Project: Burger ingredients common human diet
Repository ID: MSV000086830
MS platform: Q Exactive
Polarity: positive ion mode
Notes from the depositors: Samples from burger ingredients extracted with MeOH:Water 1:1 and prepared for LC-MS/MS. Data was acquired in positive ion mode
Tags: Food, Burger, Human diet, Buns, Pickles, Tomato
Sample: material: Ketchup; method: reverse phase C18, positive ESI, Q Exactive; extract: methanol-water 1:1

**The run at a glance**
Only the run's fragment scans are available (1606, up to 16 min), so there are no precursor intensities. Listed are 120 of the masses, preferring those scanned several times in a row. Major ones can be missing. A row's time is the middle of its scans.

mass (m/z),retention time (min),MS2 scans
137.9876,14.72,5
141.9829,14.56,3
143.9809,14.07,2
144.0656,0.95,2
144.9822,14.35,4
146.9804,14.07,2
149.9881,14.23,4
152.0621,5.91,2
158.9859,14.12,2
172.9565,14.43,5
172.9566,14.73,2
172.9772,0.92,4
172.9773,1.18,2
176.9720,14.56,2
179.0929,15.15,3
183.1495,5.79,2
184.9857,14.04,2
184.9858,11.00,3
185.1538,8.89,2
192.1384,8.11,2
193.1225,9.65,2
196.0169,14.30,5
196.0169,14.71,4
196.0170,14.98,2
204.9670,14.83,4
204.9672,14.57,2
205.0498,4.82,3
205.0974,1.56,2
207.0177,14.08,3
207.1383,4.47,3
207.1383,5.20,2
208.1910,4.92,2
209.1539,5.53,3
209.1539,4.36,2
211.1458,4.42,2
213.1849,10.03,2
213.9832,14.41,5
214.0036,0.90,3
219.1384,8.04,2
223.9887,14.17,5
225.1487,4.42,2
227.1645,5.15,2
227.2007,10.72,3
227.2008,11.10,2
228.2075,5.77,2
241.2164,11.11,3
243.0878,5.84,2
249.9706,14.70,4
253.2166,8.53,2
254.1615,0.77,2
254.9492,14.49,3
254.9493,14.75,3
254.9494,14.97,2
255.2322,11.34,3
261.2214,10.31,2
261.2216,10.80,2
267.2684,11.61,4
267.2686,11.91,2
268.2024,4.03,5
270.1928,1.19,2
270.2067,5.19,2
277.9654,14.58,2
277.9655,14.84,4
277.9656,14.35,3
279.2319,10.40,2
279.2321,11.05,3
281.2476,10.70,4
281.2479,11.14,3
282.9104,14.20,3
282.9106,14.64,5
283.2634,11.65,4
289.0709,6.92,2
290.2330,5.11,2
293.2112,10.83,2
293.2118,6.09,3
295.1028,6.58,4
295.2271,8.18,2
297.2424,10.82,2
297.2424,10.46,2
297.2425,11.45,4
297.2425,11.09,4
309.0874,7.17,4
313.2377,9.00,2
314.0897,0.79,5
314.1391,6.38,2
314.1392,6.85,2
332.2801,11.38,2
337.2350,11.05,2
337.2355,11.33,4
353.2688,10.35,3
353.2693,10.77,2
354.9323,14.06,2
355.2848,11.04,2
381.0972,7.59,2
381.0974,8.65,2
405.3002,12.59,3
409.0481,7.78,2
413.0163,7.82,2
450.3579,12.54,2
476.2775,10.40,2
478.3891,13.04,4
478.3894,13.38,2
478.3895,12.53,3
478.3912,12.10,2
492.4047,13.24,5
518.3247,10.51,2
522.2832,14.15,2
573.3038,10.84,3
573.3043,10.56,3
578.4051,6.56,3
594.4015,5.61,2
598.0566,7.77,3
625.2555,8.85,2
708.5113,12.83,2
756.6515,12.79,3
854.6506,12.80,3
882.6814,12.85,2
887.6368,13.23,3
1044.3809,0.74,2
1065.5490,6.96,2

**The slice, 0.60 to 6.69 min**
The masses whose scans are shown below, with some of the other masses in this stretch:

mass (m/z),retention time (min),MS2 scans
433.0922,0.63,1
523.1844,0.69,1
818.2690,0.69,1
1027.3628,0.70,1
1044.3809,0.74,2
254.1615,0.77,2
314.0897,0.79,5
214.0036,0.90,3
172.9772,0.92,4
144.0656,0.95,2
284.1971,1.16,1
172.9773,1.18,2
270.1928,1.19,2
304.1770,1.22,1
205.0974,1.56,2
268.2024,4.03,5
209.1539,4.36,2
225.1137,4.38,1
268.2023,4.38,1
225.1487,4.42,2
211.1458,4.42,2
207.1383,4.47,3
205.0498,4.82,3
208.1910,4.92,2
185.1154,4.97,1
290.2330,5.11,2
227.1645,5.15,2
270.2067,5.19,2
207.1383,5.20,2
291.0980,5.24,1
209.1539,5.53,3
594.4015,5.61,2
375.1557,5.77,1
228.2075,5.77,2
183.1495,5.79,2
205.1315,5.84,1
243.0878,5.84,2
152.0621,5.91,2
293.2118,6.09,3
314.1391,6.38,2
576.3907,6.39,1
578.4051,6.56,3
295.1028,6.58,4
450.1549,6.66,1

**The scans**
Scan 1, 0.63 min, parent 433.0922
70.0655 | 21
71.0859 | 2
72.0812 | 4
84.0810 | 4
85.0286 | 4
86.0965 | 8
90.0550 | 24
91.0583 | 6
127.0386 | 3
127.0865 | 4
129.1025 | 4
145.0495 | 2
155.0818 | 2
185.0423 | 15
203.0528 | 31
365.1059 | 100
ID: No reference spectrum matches. No formula scored well. Small ions: 90.0550 C3H8NO2+, 86.0965 C5H12N+, 70.0655 C4H8N+. Possible markers: 70.0655 (proline immonium).

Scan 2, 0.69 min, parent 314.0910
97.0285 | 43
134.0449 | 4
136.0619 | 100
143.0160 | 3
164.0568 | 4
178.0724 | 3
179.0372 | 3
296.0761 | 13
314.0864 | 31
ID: Best ion formula, uncertain: C14H12N5O4+. Estimated probability 0.65.
Annotated peaks: 97.0285 C5H5O2+ | 136.0619 C5H6N5+ | 314.0864 C14H12N5O4+ precursor

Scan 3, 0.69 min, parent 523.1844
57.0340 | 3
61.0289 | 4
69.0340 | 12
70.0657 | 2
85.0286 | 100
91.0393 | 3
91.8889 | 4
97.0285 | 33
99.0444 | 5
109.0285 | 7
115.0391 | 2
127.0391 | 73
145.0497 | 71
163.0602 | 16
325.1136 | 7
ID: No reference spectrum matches. Candidate ion formulas, none certain: C22H35O12S+, score 0.27. Small ions: 163.0602 C6H11O5+, 145.0497 C6H9O4+, 127.0391 C6H7O3+, 109.0285 C6H5O2+, 97.0285 C5H5O2+, 85.0286 C4H5O2+, 69.0340 C4H5O+. Possible markers: 163.0602 (hexose oxonium).

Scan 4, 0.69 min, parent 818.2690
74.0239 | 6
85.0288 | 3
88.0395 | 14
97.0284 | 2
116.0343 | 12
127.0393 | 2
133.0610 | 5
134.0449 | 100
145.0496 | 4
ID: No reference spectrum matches. No formula scored well. Small ions: 116.0343 C4H6NO3+, 88.0395 C3H6NO2+, 74.0239 C2H4NO2+.

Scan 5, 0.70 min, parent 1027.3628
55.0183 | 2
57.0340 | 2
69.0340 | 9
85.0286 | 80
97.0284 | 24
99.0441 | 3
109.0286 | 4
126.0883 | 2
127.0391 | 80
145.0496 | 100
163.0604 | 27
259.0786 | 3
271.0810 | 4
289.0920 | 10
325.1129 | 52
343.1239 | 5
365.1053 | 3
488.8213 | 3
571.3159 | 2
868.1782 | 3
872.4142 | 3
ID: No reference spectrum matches. No formula scored well. Small ions: 163.0604 C6H11O5+, 145.0496 C6H9O4+, 127.0391 C6H7O3+, 97.0284 C5H5O2+, 85.0286 C4H5O2+, 69.0340 C4H5O+. Possible markers: 163.0604 (hexose oxonium).

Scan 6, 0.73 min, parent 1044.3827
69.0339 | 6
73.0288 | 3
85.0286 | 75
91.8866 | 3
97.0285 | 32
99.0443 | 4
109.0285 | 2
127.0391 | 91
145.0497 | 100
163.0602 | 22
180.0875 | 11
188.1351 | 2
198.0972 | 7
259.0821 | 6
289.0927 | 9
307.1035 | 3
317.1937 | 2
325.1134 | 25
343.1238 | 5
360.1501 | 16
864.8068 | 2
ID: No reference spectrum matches. No formula scored well. Small ions: 163.0602 C6H11O5+, 145.0497 C6H9O4+, 127.0391 C6H7O3+, 97.0285 C5H5O2+, 85.0286 C4H5O2+, 69.0339 C4H5O+. Possible markers: 163.0602 (hexose oxonium).

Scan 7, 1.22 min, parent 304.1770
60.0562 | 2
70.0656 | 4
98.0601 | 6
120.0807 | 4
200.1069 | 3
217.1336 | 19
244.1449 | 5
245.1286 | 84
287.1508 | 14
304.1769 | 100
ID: Tentatively N=C(N)NCCCC1NC(=O)C(Cc2ccccc2)NC1=O or a related isomer (C15H21N5O2, [M+H]+). Estimated probability 0.55. Class: Carboxylic acids and derivatives.
Annotated peaks: 70.0656 C4H8N+ | 98.0601 C5H8NO+ | 120.0807 C8H10N+ | 217.1336 C13H17N2O+ | 244.1449 C14H18N3O+ | 245.1286 C14H17N2O2+ | 287.1508 C15H19N4O2+ | 304.1769 C15H22N5O2+ precursor

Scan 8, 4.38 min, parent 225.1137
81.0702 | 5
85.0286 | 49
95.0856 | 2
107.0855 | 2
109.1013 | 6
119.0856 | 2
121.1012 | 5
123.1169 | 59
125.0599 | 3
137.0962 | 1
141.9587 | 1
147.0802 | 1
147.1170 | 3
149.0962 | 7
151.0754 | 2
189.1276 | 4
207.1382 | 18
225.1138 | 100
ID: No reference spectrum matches. No formula scored well. Small ions: 149.0962 C10H13O+, 123.1169 C9H15+, 121.1012 C9H13+, 109.1013 C8H13+, 85.0286 C4H5O2+, 81.0702 C6H9+.

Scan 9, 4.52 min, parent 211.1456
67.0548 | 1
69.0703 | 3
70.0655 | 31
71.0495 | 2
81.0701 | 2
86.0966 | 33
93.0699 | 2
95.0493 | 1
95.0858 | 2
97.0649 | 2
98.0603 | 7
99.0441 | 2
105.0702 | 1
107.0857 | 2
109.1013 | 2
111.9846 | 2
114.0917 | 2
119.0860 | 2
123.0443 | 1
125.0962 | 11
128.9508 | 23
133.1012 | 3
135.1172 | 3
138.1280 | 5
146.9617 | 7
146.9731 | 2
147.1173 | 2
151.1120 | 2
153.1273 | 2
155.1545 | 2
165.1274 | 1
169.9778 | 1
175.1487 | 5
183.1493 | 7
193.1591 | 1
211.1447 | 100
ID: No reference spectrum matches. No formula scored well. Small ions: 155.1545 C9H19N2+, 151.1120 C10H15O+, 147.1173 C11H15+, 138.1280 C9H16N+, 135.1172 C10H15+, 133.1012 C10H13+, 125.0962 C8H13O+, 119.0860 C9H11+, 114.0917 C6H12NO+, 109.1013 C8H13+, 107.0857 C8H11+, 99.0441 C5H7O2+, 98.0603 C5H8NO+, 97.0649 C6H9O+, 95.0858 C7H11+, 93.0699 C7H9+, 86.0966 C5H12N+, 81.0701 C6H9+, 71.0495 C4H7O+, 70.0655 C4H8N+, 69.0703 C5H9+. Possible markers: 86.0966 (leucine or isoleucine immonium), 70.0655 (proline immonium).

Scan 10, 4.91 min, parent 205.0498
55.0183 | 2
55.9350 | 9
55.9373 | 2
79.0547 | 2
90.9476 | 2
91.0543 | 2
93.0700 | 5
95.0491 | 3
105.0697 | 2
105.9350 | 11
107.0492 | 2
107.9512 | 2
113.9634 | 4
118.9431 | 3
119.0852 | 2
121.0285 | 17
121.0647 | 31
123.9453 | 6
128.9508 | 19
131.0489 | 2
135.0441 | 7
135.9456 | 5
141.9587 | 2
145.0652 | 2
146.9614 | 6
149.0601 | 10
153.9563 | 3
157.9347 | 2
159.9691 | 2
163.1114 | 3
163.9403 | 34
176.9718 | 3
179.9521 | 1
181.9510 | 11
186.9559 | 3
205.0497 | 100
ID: The ion is C11H9O4+. This scan alone may not settle the call.

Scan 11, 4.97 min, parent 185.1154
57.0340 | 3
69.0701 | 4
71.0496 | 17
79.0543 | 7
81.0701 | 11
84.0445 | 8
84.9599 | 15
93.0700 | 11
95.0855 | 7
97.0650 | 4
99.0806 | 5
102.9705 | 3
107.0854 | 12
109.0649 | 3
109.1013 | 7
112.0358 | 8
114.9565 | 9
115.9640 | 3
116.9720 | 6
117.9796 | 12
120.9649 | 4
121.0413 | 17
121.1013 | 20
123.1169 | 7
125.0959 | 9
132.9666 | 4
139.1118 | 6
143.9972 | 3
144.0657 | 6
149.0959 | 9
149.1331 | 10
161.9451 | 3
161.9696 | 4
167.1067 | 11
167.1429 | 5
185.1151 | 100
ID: Likely inorganic or metal-containing ion. This scan alone may not settle the call. Estimated probability 0.78.

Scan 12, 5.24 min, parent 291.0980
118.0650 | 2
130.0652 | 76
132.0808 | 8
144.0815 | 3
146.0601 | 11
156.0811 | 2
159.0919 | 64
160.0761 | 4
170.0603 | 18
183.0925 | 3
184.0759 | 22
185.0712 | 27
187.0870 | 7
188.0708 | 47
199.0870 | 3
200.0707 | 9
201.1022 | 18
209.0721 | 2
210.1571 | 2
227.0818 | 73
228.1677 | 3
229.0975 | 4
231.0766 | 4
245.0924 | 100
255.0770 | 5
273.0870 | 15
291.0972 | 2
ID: Tentatively Malonyltryptophan, O=C(O)CC(=O)NC(Cc1c[nH]c2ccccc12)C(=O)O (C14H14N2O5, [M+H]+). Estimated probability 0.68. Class: Carboxylic acids and derivatives.
Structure candidates for C14H14N2O5 [M+H]+, most likely first: Malonyltryptophan, O=C(O)CC(=O)NC(Cc1c[nH]c2ccccc12)C(=O)O (0.68) | none of these (0.32)
Annotated peaks: 130.0652 C9H8N+ | 132.0808 C9H10N+ | 146.0601 C9H8NO+ | 159.0919 C10H11N2+ | 170.0603 C11H8NO+ | 184.0759 C12H10NO+ | 185.0712 C11H9N2O+ | 187.0870 C11H11N2O+ | 188.0708 C11H10NO2+ | 200.0707 C12H10NO2+ | 201.1022 C12H13N2O+ | 227.0818 C13H11N2O2+ | 245.0924 C13H13N2O3+ | 255.0770 C14H11N2O3+ | 273.0870 C14H13N2O4+ | 291.0972 C14H15N2O5+ precursor

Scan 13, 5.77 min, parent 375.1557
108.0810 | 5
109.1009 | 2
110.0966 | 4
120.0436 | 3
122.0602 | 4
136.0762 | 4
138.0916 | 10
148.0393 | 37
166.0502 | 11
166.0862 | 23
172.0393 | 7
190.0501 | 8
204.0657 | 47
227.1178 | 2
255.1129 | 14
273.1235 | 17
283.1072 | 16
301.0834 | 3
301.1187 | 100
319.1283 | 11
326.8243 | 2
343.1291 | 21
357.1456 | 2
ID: Ion C19H23N2O6+, likely [M+H]+ of C19H22N2O6; structure open. Estimated probability 0.86.
Annotated peaks: 108.0810 C7H10N+ | 110.0966 C7H12N+ | 122.0602 C7H8NO+ | 136.0762 C8H10NO+ | 138.0916 C8H12NO+ | 148.0393 C8H6NO2+ | 166.0502 C8H8NO3+ | 166.0862 C9H12NO2+ | 172.0393 C10H6NO2+ | 190.0501 C10H8NO3+ | 204.0657 C11H10NO3+ | 255.1129 C15H15N2O2+ | 273.1235 C15H17N2O3+ | 283.1072 C16H15N2O3+ | 301.1187 C16H17N2O4+ | 319.1283 C16H19N2O5+ | 343.1291 C18H19N2O5+

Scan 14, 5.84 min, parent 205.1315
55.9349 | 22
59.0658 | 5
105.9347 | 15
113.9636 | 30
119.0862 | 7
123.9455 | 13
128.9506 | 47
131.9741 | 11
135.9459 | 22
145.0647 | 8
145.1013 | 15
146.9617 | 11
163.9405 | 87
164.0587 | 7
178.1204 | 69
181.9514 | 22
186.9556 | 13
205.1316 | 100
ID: The ion is C10H18N2NaO+. Another ion of the same compound would help confirm this. Some main peaks are unassigned, so the spectrum may be mixed.

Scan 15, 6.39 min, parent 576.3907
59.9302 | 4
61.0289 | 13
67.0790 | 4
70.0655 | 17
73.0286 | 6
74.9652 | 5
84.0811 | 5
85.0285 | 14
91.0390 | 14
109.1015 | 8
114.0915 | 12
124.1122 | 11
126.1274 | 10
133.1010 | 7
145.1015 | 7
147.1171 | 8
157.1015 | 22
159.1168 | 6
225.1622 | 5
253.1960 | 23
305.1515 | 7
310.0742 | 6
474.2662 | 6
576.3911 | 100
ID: Tentatively 3beta-{O-glucopyranosyloxy}-22alphaN-spirosol-5-ene, CC1CCC2(NC1)OC1CC3C4CC=C5CC(OC6OC(CO)C(O)C(O)C6O)CCC5(C)C4CCC3(C)C1C2C or a related isomer (C33H53NO7, [M+H]+). Estimated probability 0.56. Class: Steroids and steroid derivatives.
Annotated peaks: 61.0289 C2H5O2+ | 70.0655 C4H8N+ | 73.0286 C3H5O2+ | 84.0811 C5H10N+ | 85.0285 C4H5O2+ | 91.0390 C3H7O3+ | 109.1015 C8H13+ | 114.0915 C6H12NO+ | 124.1122 C8H14N+ | 126.1274 C8H16N+ | 133.1010 C10H13+ | 145.1015 C11H13+ | 147.1171 C11H15+ | 157.1015 C12H13+ | 159.1168 C12H15+ | 253.1960 C19H25+ | 576.3911 C33H54NO7+ precursor

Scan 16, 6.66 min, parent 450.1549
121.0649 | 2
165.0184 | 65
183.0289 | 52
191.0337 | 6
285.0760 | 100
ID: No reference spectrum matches. Candidate ion formulas, none certain: C25H24NO7+, score 0.88. Assuming C25H24NO7+: fragment formulas: 285.0760 C16H13O5+, 191.0337 C10H7O4+, 183.0289 C8H7O5+, 165.0184 C8H5O4+.

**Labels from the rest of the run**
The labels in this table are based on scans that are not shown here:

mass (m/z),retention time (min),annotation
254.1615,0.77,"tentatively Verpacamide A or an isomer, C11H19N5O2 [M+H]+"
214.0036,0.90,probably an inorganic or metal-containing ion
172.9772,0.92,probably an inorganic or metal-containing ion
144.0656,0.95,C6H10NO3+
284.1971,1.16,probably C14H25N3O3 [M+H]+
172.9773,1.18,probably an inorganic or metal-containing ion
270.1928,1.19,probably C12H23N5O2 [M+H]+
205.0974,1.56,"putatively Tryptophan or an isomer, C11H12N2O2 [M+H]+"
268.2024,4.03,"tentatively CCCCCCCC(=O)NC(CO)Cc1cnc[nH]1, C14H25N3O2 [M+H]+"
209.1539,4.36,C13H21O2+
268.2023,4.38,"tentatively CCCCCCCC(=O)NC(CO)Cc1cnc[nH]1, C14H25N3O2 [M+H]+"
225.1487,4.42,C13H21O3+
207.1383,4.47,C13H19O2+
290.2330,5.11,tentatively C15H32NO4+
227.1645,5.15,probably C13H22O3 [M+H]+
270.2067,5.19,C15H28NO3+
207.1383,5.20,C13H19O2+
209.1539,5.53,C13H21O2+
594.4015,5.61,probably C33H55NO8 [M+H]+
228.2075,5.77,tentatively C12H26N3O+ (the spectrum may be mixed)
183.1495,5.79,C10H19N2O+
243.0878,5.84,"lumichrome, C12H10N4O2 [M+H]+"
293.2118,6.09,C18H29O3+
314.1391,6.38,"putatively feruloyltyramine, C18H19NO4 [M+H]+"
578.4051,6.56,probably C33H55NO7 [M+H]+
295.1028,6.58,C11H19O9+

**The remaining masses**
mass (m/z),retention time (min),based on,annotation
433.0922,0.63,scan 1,unknown
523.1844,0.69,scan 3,unknown
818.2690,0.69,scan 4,unknown
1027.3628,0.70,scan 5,unknown
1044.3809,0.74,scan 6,unknown
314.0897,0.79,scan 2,tentatively C14H12N5O4+
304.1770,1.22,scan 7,"tentatively N=C(N)NCCCC1NC(=O)C(Cc2ccccc2)NC1=O or an isomer, C15H21N5O2 [M+H]+"
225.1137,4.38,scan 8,unknown
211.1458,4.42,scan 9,unknown
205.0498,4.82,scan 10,probably C11H9O4+
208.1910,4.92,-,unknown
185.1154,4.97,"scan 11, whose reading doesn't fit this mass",unknown
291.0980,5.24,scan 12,"tentatively Malonyltryptophan, C14H14N2O5 [M+H]+"
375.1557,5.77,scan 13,probably C19H22N2O6 [M+H]+
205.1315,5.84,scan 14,probably C10H18N2NaO+ (the spectrum may be mixed)
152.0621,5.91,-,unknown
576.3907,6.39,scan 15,"tentatively 3beta-{O-glucopyranosyloxy}-22alphaN-spirosol-5-ene or an isomer, C33H53NO7 [M+H]+"
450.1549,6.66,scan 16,unknown